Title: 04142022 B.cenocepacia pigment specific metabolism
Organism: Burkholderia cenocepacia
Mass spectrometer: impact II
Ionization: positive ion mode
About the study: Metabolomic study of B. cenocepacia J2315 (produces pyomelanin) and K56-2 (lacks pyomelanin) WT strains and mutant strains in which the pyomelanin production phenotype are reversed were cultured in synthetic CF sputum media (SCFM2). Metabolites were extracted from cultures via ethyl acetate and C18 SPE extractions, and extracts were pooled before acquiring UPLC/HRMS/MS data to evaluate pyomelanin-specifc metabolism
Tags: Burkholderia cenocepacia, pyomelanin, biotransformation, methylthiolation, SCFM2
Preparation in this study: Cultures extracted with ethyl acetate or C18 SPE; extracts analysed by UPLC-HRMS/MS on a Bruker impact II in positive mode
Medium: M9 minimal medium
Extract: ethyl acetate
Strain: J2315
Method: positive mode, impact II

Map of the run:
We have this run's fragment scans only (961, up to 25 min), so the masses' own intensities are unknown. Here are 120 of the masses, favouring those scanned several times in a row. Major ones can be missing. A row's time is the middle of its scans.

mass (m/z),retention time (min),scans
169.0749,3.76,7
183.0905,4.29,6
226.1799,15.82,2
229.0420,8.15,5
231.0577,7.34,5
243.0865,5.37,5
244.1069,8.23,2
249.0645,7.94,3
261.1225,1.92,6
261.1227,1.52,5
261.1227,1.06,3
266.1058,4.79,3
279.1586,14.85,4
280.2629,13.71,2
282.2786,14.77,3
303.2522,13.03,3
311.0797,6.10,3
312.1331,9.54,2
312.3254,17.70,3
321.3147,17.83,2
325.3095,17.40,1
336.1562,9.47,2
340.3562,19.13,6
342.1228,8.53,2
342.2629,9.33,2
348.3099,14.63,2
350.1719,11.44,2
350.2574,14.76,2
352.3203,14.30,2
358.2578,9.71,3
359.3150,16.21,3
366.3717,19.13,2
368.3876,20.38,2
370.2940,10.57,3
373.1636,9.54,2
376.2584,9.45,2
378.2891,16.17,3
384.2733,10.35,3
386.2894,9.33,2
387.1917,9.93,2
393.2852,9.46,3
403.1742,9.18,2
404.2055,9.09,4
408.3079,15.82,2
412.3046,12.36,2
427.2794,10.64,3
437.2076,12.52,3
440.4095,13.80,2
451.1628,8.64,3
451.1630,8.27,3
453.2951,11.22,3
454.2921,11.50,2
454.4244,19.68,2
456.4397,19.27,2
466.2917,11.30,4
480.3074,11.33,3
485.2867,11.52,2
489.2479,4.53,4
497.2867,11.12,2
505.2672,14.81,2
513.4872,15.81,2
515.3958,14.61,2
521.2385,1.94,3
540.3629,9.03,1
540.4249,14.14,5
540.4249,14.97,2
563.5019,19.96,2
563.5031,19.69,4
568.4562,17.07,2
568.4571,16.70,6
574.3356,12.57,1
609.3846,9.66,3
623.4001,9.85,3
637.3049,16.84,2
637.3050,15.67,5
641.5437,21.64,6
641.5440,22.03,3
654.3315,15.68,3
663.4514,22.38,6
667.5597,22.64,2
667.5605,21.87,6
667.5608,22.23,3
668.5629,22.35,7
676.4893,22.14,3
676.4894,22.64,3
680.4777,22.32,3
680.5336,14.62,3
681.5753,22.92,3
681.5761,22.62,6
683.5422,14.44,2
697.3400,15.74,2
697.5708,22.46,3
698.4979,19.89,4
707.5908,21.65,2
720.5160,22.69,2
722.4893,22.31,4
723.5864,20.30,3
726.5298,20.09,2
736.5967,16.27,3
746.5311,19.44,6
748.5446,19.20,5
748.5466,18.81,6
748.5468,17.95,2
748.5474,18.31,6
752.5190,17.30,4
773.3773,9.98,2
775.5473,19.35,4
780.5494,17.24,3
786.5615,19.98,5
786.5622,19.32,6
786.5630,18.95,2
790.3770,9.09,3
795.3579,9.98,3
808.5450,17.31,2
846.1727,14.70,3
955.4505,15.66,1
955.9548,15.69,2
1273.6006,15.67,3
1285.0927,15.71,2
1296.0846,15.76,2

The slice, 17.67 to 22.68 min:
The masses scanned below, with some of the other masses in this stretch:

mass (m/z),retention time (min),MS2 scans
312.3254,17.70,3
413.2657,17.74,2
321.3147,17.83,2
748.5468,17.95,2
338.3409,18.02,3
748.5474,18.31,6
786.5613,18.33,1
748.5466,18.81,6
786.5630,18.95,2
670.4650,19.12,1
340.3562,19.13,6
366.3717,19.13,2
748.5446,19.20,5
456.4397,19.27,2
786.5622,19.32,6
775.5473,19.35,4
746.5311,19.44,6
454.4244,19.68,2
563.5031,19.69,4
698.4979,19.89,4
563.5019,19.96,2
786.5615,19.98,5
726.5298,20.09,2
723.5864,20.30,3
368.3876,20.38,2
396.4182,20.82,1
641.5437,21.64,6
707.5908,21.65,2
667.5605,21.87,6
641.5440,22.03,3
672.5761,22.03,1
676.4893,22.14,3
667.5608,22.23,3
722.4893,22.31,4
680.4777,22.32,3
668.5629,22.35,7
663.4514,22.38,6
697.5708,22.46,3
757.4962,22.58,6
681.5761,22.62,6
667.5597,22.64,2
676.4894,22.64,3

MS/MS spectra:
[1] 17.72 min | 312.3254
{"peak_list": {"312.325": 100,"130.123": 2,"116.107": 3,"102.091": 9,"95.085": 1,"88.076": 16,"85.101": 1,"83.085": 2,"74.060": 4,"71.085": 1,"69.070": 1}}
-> [M+H]+ of C20H41NO; a weak lead is Icosanamide, CCCCCCCCCCCCCCCCCCCC(N)=O or something close to it. (p = 0.52). Likely class: Fatty Acyls.
Peak formulas, by exact mass:
  69.070 C5H9+
  71.085 C5H11+
  74.060 C3H8NO+
  83.085 C6H11+
  85.101 C6H13+
  88.076 C4H10NO+
  95.085 C7H11+
  102.091 C5H12NO+
  116.107 C6H14NO+ (loss of C14H28)
  130.123 C7H16NO+ (loss of C13H26)
  312.325 precursor
Possible structures for C20H41NO [M+H]+ (probability):
  0.35 Icosanamide, CCCCCCCCCCCCCCCCCCCC(N)=O
  0.65 other

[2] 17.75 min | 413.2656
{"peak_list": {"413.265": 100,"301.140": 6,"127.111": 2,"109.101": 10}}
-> Ion formula probably C24H38NaO4+. (p = 0.54).
Peak formulas, by exact mass:
  109.101 C8H13+
  127.111 C8H15O+
  301.140 C16H22NaO4+ (loss of C8H16)
  413.265 precursor
Possible structures for C24H38O4 [M+Na]+ (probability):
  0.27 Diisooctyl phthalate, CC(C)CCCCCOC(=O)c1ccccc1C(=O)OCCCCCC(C)C
  0.73 other

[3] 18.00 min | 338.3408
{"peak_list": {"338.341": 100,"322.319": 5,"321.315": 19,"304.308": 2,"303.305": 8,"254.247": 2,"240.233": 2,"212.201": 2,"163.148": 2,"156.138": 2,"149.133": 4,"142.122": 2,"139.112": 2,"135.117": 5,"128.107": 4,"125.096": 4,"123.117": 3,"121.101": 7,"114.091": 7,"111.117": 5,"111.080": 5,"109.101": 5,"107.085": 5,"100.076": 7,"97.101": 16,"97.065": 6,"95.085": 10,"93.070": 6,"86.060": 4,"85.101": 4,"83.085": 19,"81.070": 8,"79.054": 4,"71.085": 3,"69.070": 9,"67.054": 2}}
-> Likely formula C22H43NO ([M+H]+, ion C22H44NO+). (p = 0.96). Likely class: Fatty Acyls.
Peak formulas, by exact mass:
  67.054 C5H7+
  69.070 C5H9+
  71.085 C5H11+
  79.054 C6H7+
  81.070 C6H9+
  83.085 C6H11+
  85.101 C6H13+
  86.060 C4H8NO+
  93.070 C7H9+
  95.085 C7H11+
  97.065 C6H9O+
  97.101 C7H13+
  100.076 C5H10NO+
  107.085 C8H11+
  109.101 C8H13+
  111.080 C7H11O+
  111.117 C8H15+
  114.091 C6H12NO+
  121.101 C9H13+
  123.117 C9H15+
  125.096 C8H13O+
  128.107 C7H14NO+
  135.117 C10H15+
  139.112 C9H15O+ (loss of C13H29N)
  142.122 C8H16NO+ (loss of C14H28)
  149.133 C11H17+
  156.138 C9H18NO+ (loss of C13H26)
  163.148 C12H19+
  212.201 C13H26NO+ (loss of C9H18)
  240.233 C15H30NO+ (loss of C7H14)
  254.247 C16H32NO+ (loss of C6H12)
  303.305 C22H39+ (loss of H2O + NH3)
  321.315 C22H41O+ (loss of NH3)
  338.341 precursor

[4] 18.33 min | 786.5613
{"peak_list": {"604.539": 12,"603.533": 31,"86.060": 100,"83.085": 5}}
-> [M+H]+ of C43H80NO9P; a weak lead is CCCCCCCCC=CCCCCCCCC(=O)OCC(COP(=O)(O)OCCNC(C)=O)OC(=O)CCCCCCCC=CCCCCCCCC or something close to it. (p = 0.58).
Peak formulas, by exact mass:
  83.085 C6H11+
  86.060 C4H8NO+
  603.533 C39H71O4+ (loss of C4H10NO5P)

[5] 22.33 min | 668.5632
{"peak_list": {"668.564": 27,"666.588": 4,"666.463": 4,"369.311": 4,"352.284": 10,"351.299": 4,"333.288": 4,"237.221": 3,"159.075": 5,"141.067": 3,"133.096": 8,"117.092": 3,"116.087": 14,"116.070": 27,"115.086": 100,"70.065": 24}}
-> Likely formula C39H74N2O6 ([M+H]+, ion C39H75N2O6+). The selected precursor is its M+1 isotope peak. (p = 0.81)

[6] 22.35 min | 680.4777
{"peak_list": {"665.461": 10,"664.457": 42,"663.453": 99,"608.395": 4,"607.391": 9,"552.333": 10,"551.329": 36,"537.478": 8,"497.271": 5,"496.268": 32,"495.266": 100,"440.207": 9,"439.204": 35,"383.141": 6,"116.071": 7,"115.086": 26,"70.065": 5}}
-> Likely Tris(2,4-di-tert-butylphenyl)phosphate, CC(C)(C)c1ccc(OP(=O)(Oc2ccc(C(C)(C)C)cc2C(C)(C)C)Oc2ccc(C(C)(C)C)cc2C(C)(C)C)c(C(C)(C)C)c1 (C42H63O4P, [M+NH4]+). (p = 0.78). Likely class: Organic phosphoric acids and derivatives.
Peak formulas, by exact mass:
  383.141 C22H24O4P+
  439.204 C26H32O4P+
  495.266 C30H40O4P+ (loss of C12H27N)
  551.329 C34H48O4P+ (loss of C8H19N)
  607.391 C38H56O4P+ (loss of C4H11N)
  663.453 C42H64O4P+ (loss of NH3)
Possible structures for C42H63O4P [M+NH4]+ (probability):
  0.78 Tris(2,4-di-tert-butylphenyl)phosphate, CC(C)(C)c1ccc(OP(=O)(Oc2ccc(C(C)(C)C)cc2C(C)(C)C)Oc2ccc(C(C)(C)C)cc2C(C)(C)C)c(C(C)(C)C)c1
  0.22 other

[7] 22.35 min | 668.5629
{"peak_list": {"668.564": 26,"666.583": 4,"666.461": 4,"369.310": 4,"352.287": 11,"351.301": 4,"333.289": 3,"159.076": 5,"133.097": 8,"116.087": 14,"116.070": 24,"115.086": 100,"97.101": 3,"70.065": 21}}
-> Likely formula C39H74N2O6 ([M+H]+, ion C39H75N2O6+). (p = 0.81) Likely class: Carboxylic acids and derivatives. The selected precursor is its M+1 isotope peak.

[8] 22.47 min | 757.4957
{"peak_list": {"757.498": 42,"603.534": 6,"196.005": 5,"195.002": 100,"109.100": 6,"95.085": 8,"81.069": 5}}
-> Likely formula C39H75O10P ([M+Na]+, ion C39H75NaO10P+). (p = 0.89).
Peak formulas, by exact mass:
  81.069 C6H9+
  95.085 C7H11+
  109.100 C8H13+
  195.002 C3H9NaO6P+
  603.534 C37H72NaO4+ (loss of C2H3O6P)
  757.498 precursor

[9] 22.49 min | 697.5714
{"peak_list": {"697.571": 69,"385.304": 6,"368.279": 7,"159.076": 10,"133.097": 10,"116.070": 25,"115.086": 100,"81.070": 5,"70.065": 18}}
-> Likely formula C40H76N2O7 ([M+H]+, ion C40H77N2O7+). This scan alone may not settle the call. (p = 0.90).
Peak formulas, by exact mass:
  70.065 C4H8N+
  81.070 C6H9+
  115.086 C5H11N2O+
  116.070 C5H10NO2+
  133.097 C5H13N2O2+
  159.076 C6H11N2O3+
  368.279 C21H38NO4+
  385.304 C21H41N2O4+
  697.571 precursor

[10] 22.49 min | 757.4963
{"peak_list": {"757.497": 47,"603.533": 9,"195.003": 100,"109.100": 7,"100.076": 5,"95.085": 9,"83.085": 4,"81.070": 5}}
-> Likely formula C39H75O10P ([M+Na]+, ion C39H75NaO10P+). (p = 0.89).
Peak formulas, by exact mass:
  81.070 C6H9+
  83.085 C6H11+
  95.085 C7H11+
  109.100 C8H13+
  195.003 C3H9NaO6P+
  603.533 C37H72NaO4+ (loss of C2H3O6P)
  757.497 precursor

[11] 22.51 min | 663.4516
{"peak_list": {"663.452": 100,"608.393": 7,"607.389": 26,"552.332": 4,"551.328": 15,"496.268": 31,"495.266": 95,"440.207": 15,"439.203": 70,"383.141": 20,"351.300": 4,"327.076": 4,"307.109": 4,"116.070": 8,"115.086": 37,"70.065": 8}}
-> Elutes with scan 6, and the two masses fit one molecule, C42H63O4P, as [M+NH4]+ there and [M+H]+ here. Likely Tris(2,4-di-tert-butylphenyl)phosphate, CC(C)(C)c1ccc(OP(=O)(Oc2ccc(C(C)(C)C)cc2C(C)(C)C)Oc2ccc(C(C)(C)C)cc2C(C)(C)C)c(C(C)(C)C)c1 (C42H63O4P, [M+H]+). (p = 0.81). Likely class: Organic phosphoric acids and derivatives.
Peak formulas, by exact mass:
  327.076 C18H16O4P+
  383.141 C22H24O4P+
  439.203 C26H32O4P+
  495.266 C30H40O4P+ (loss of C12H24)
  551.328 C34H48O4P+ (loss of C8H16)
  607.389 C38H56O4P+ (loss of C4H8)
  663.452 precursor
Possible structures for C42H63O4P [M+H]+ (probability):
  0.81 Tris(2,4-di-tert-butylphenyl)phosphate, CC(C)(C)c1ccc(OP(=O)(Oc2ccc(C(C)(C)C)cc2C(C)(C)C)Oc2ccc(C(C)(C)C)cc2C(C)(C)C)c(C(C)(C)C)c1
  0.19 other

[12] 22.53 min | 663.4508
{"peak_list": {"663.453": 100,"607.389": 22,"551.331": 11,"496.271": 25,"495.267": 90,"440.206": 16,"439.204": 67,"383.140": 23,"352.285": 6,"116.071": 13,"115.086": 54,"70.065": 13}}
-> Appears at about the same time as scan 6, and together they fit one molecule, C42H63O4P, as [M+NH4]+ there and [M+H]+ here. From this scan alone: Mass differences fit C4H8 to 607.389. By mass alone: 116.071 C5H10NO2+, 115.086 C5H11N2O+, 70.065 C4H8N+.

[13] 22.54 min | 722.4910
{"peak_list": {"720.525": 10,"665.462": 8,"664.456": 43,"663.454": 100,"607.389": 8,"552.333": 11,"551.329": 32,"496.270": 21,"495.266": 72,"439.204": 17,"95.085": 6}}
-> Ion formula probably C44H69NO5P+. (p = 0.58).
Peak formulas, by exact mass:
  95.085 C7H11+
  439.204 C26H32O4P+
  495.266 C30H40O4P+
  551.329 C34H48O4P+ (loss of C10H21NO)
  607.389 C38H56O4P+ (loss of C6H13NO)
  663.454 C42H64O4P+ (loss of C2H5NO)

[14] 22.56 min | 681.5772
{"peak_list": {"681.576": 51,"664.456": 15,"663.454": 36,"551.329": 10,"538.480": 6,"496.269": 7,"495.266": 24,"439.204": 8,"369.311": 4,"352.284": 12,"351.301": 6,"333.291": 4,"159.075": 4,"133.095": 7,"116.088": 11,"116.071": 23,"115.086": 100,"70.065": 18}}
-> Likely formula C40H76N2O6 ([M+H]+, ion C40H77N2O6+). (p = 0.90). Likely class: Carboxylic acids and derivatives.
Peak formulas, by exact mass:
  70.065 C4H8N+
  115.086 C5H11N2O+
  116.071 C5H10NO2+
  159.075 C6H11N2O3+
  333.291 C21H37N2O+
  351.301 C21H39N2O2+
  352.284 C21H38NO3+
  369.311 C21H41N2O3+
  538.480 C33H64NO4+ (loss of C7H13NO2)
  681.576 precursor
Possible structures for C40H76N2O6 [M+H]+ (probability):
  0.44 CCCCCCCCCCCCCC(CC(=O)NC(CCCN)C(=O)O)OC(=O)CC(O)CCCCCCCC1CC1CCCCCC
  0.25 CCCCCCCCCCCCCC(CC(=O)NC(CCCN)C(=O)O)OC(=O)C(O)CCCCCCCCC1CC1CCCCCC
  0.31 other

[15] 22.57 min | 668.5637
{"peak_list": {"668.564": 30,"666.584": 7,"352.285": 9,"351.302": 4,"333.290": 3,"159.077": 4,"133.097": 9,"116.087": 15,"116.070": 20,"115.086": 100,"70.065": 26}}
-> Likely formula C39H74N2O6 ([M+H]+, ion C39H75N2O6+). The selected precursor is its M+1 isotope peak. (p = 0.82)

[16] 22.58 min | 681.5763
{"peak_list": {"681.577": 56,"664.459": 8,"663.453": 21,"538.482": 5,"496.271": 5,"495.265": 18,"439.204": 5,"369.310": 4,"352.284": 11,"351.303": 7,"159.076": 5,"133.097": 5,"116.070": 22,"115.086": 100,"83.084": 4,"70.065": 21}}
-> Likely formula C40H76N2O6 ([M+H]+, ion C40H77N2O6+). (p = 0.89). Likely class: Carboxylic acids and derivatives.
Peak formulas, by exact mass:
  70.065 C4H8N+
  115.086 C5H11N2O+
  116.070 C5H10NO2+
  133.097 C5H13N2O2+
  159.076 C6H11N2O3+
  352.284 C21H38NO3+
  538.482 C33H64NO4+ (loss of C7H13NO2)
  681.577 precursor
Possible structures for C40H76N2O6 [M+H]+ (probability):
  0.44 CCCCCCCCCCCCCC(CC(=O)NC(CCCN)C(=O)O)OC(=O)CC(O)CCCCCCCC1CC1CCCCCC
  0.25 CCCCCCCCCCCCCC(CC(=O)NC(CCCN)C(=O)O)OC(=O)C(O)CCCCCCCCC1CC1CCCCCC
  0.31 other

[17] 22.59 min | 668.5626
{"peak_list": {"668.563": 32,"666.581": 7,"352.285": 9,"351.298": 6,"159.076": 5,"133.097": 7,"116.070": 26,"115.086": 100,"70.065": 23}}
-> Likely formula C39H74N2O6 ([M+H]+, ion C39H75N2O6+). The selected precursor is its M+1 isotope peak. (p = 0.79)

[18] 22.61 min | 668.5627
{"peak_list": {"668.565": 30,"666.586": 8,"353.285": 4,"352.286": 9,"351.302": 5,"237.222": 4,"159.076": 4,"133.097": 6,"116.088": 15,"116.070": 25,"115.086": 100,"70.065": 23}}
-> Likely formula C39H74N2O6 ([M+H]+, ion C39H75N2O6+). (p = 0.82) Likely class: Carboxylic acids and derivatives. The selected precursor is its M+1 isotope peak.

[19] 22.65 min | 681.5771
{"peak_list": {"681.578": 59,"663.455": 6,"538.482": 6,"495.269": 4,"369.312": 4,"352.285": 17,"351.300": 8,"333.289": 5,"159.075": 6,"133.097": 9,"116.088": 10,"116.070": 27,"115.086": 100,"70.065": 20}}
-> [M+H]+ of C40H76N2O6; a weak lead is CCCCCCCCCCCCCC(CC(=O)NC(CCCN)C(=O)O)OC(=O)CC(O)CCCCCCCC1CC1CCCCCC or something close to it. (p = 0.53). Likely class: Carboxylic acids and derivatives.
Peak formulas, by exact mass:
  70.065 C4H8N+
  115.086 C5H11N2O+
  116.070 C5H10NO2+
  133.097 C5H13N2O2+
  159.075 C6H11N2O3+
  333.289 C21H37N2O+
  351.300 C21H39N2O2+
  352.285 C21H38NO3+
  538.482 C33H64NO4+ (loss of C7H13NO2)
  681.578 precursor

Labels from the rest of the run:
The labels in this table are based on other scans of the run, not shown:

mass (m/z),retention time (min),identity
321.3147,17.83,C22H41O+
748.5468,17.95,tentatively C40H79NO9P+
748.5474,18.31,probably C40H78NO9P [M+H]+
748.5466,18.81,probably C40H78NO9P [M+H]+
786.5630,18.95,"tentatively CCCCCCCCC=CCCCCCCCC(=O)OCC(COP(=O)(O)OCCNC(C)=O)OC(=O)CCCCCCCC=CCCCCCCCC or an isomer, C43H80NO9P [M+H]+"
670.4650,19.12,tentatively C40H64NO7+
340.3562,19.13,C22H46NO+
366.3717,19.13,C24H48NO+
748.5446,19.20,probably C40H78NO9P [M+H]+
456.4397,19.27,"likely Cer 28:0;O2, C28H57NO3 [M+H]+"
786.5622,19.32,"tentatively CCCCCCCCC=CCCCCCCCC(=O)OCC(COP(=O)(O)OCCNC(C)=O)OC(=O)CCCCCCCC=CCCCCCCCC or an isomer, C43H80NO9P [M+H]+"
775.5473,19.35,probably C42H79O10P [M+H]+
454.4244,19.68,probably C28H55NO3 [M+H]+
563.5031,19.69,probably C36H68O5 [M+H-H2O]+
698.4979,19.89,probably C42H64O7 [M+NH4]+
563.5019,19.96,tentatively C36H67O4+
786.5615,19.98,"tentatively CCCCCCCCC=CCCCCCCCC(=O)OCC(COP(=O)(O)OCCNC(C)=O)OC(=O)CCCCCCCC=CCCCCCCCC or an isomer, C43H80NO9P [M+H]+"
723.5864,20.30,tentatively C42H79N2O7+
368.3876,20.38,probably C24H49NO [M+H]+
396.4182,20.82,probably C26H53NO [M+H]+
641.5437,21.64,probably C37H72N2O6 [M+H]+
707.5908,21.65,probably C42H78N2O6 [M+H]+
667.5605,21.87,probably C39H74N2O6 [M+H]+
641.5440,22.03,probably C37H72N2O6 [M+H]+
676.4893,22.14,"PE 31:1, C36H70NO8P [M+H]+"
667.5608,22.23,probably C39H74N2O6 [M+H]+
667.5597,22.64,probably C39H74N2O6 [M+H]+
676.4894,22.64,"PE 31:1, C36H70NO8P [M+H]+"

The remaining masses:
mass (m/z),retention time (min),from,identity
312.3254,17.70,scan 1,"tentatively Icosanamide or an isomer, C20H41NO [M+H]+"
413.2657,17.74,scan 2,tentatively C24H38NaO4+
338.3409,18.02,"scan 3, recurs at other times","probably C22H43NO [M+H]+ (perhaps background, or a peak's tail)"
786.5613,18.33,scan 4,"tentatively CCCCCCCCC=CCCCCCCCC(=O)OCC(COP(=O)(O)OCCNC(C)=O)OC(=O)CCCCCCCC=CCCCCCCCC or an isomer, C43H80NO9P [M+H]+"
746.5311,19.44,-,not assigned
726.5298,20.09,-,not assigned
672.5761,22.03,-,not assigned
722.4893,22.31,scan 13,tentatively C44H69NO5P+
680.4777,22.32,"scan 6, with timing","probably [M+NH4]+ of the molecule that gives 663.4514 (likely Tris(2,4-di-tert-butylphenyl)phosphate), usually a lab contaminant"
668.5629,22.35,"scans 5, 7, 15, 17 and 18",perhaps an isotope peak of C39H75N2O6+
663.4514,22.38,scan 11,"likely Tris(2,4-di-tert-butylphenyl)phosphate, C42H63O4P [M+H]+, usually a lab contaminant"
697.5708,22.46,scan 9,probably C40H76N2O7 [M+H]+
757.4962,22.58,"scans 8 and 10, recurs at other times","probably C39H75O10P [M+Na]+ (perhaps background, or a peak's tail)"
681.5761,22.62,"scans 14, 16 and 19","tentatively CCCCCCCCCCCCCC(CC(=O)NC(CCCN)C(=O)O)OC(=O)CC(O)CCCCCCCC1CC1CCCCCC or an isomer, C40H76N2O6 [M+H]+"

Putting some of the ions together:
- At 22.38 min, 2 masses probably come from one molecule, likely Tris(2,4-di-tert-butylphenyl)phosphate (C42H63O4P), usually a lab contaminant: 663.4514 [M+H]+ and 680.4777 [M+NH4]+.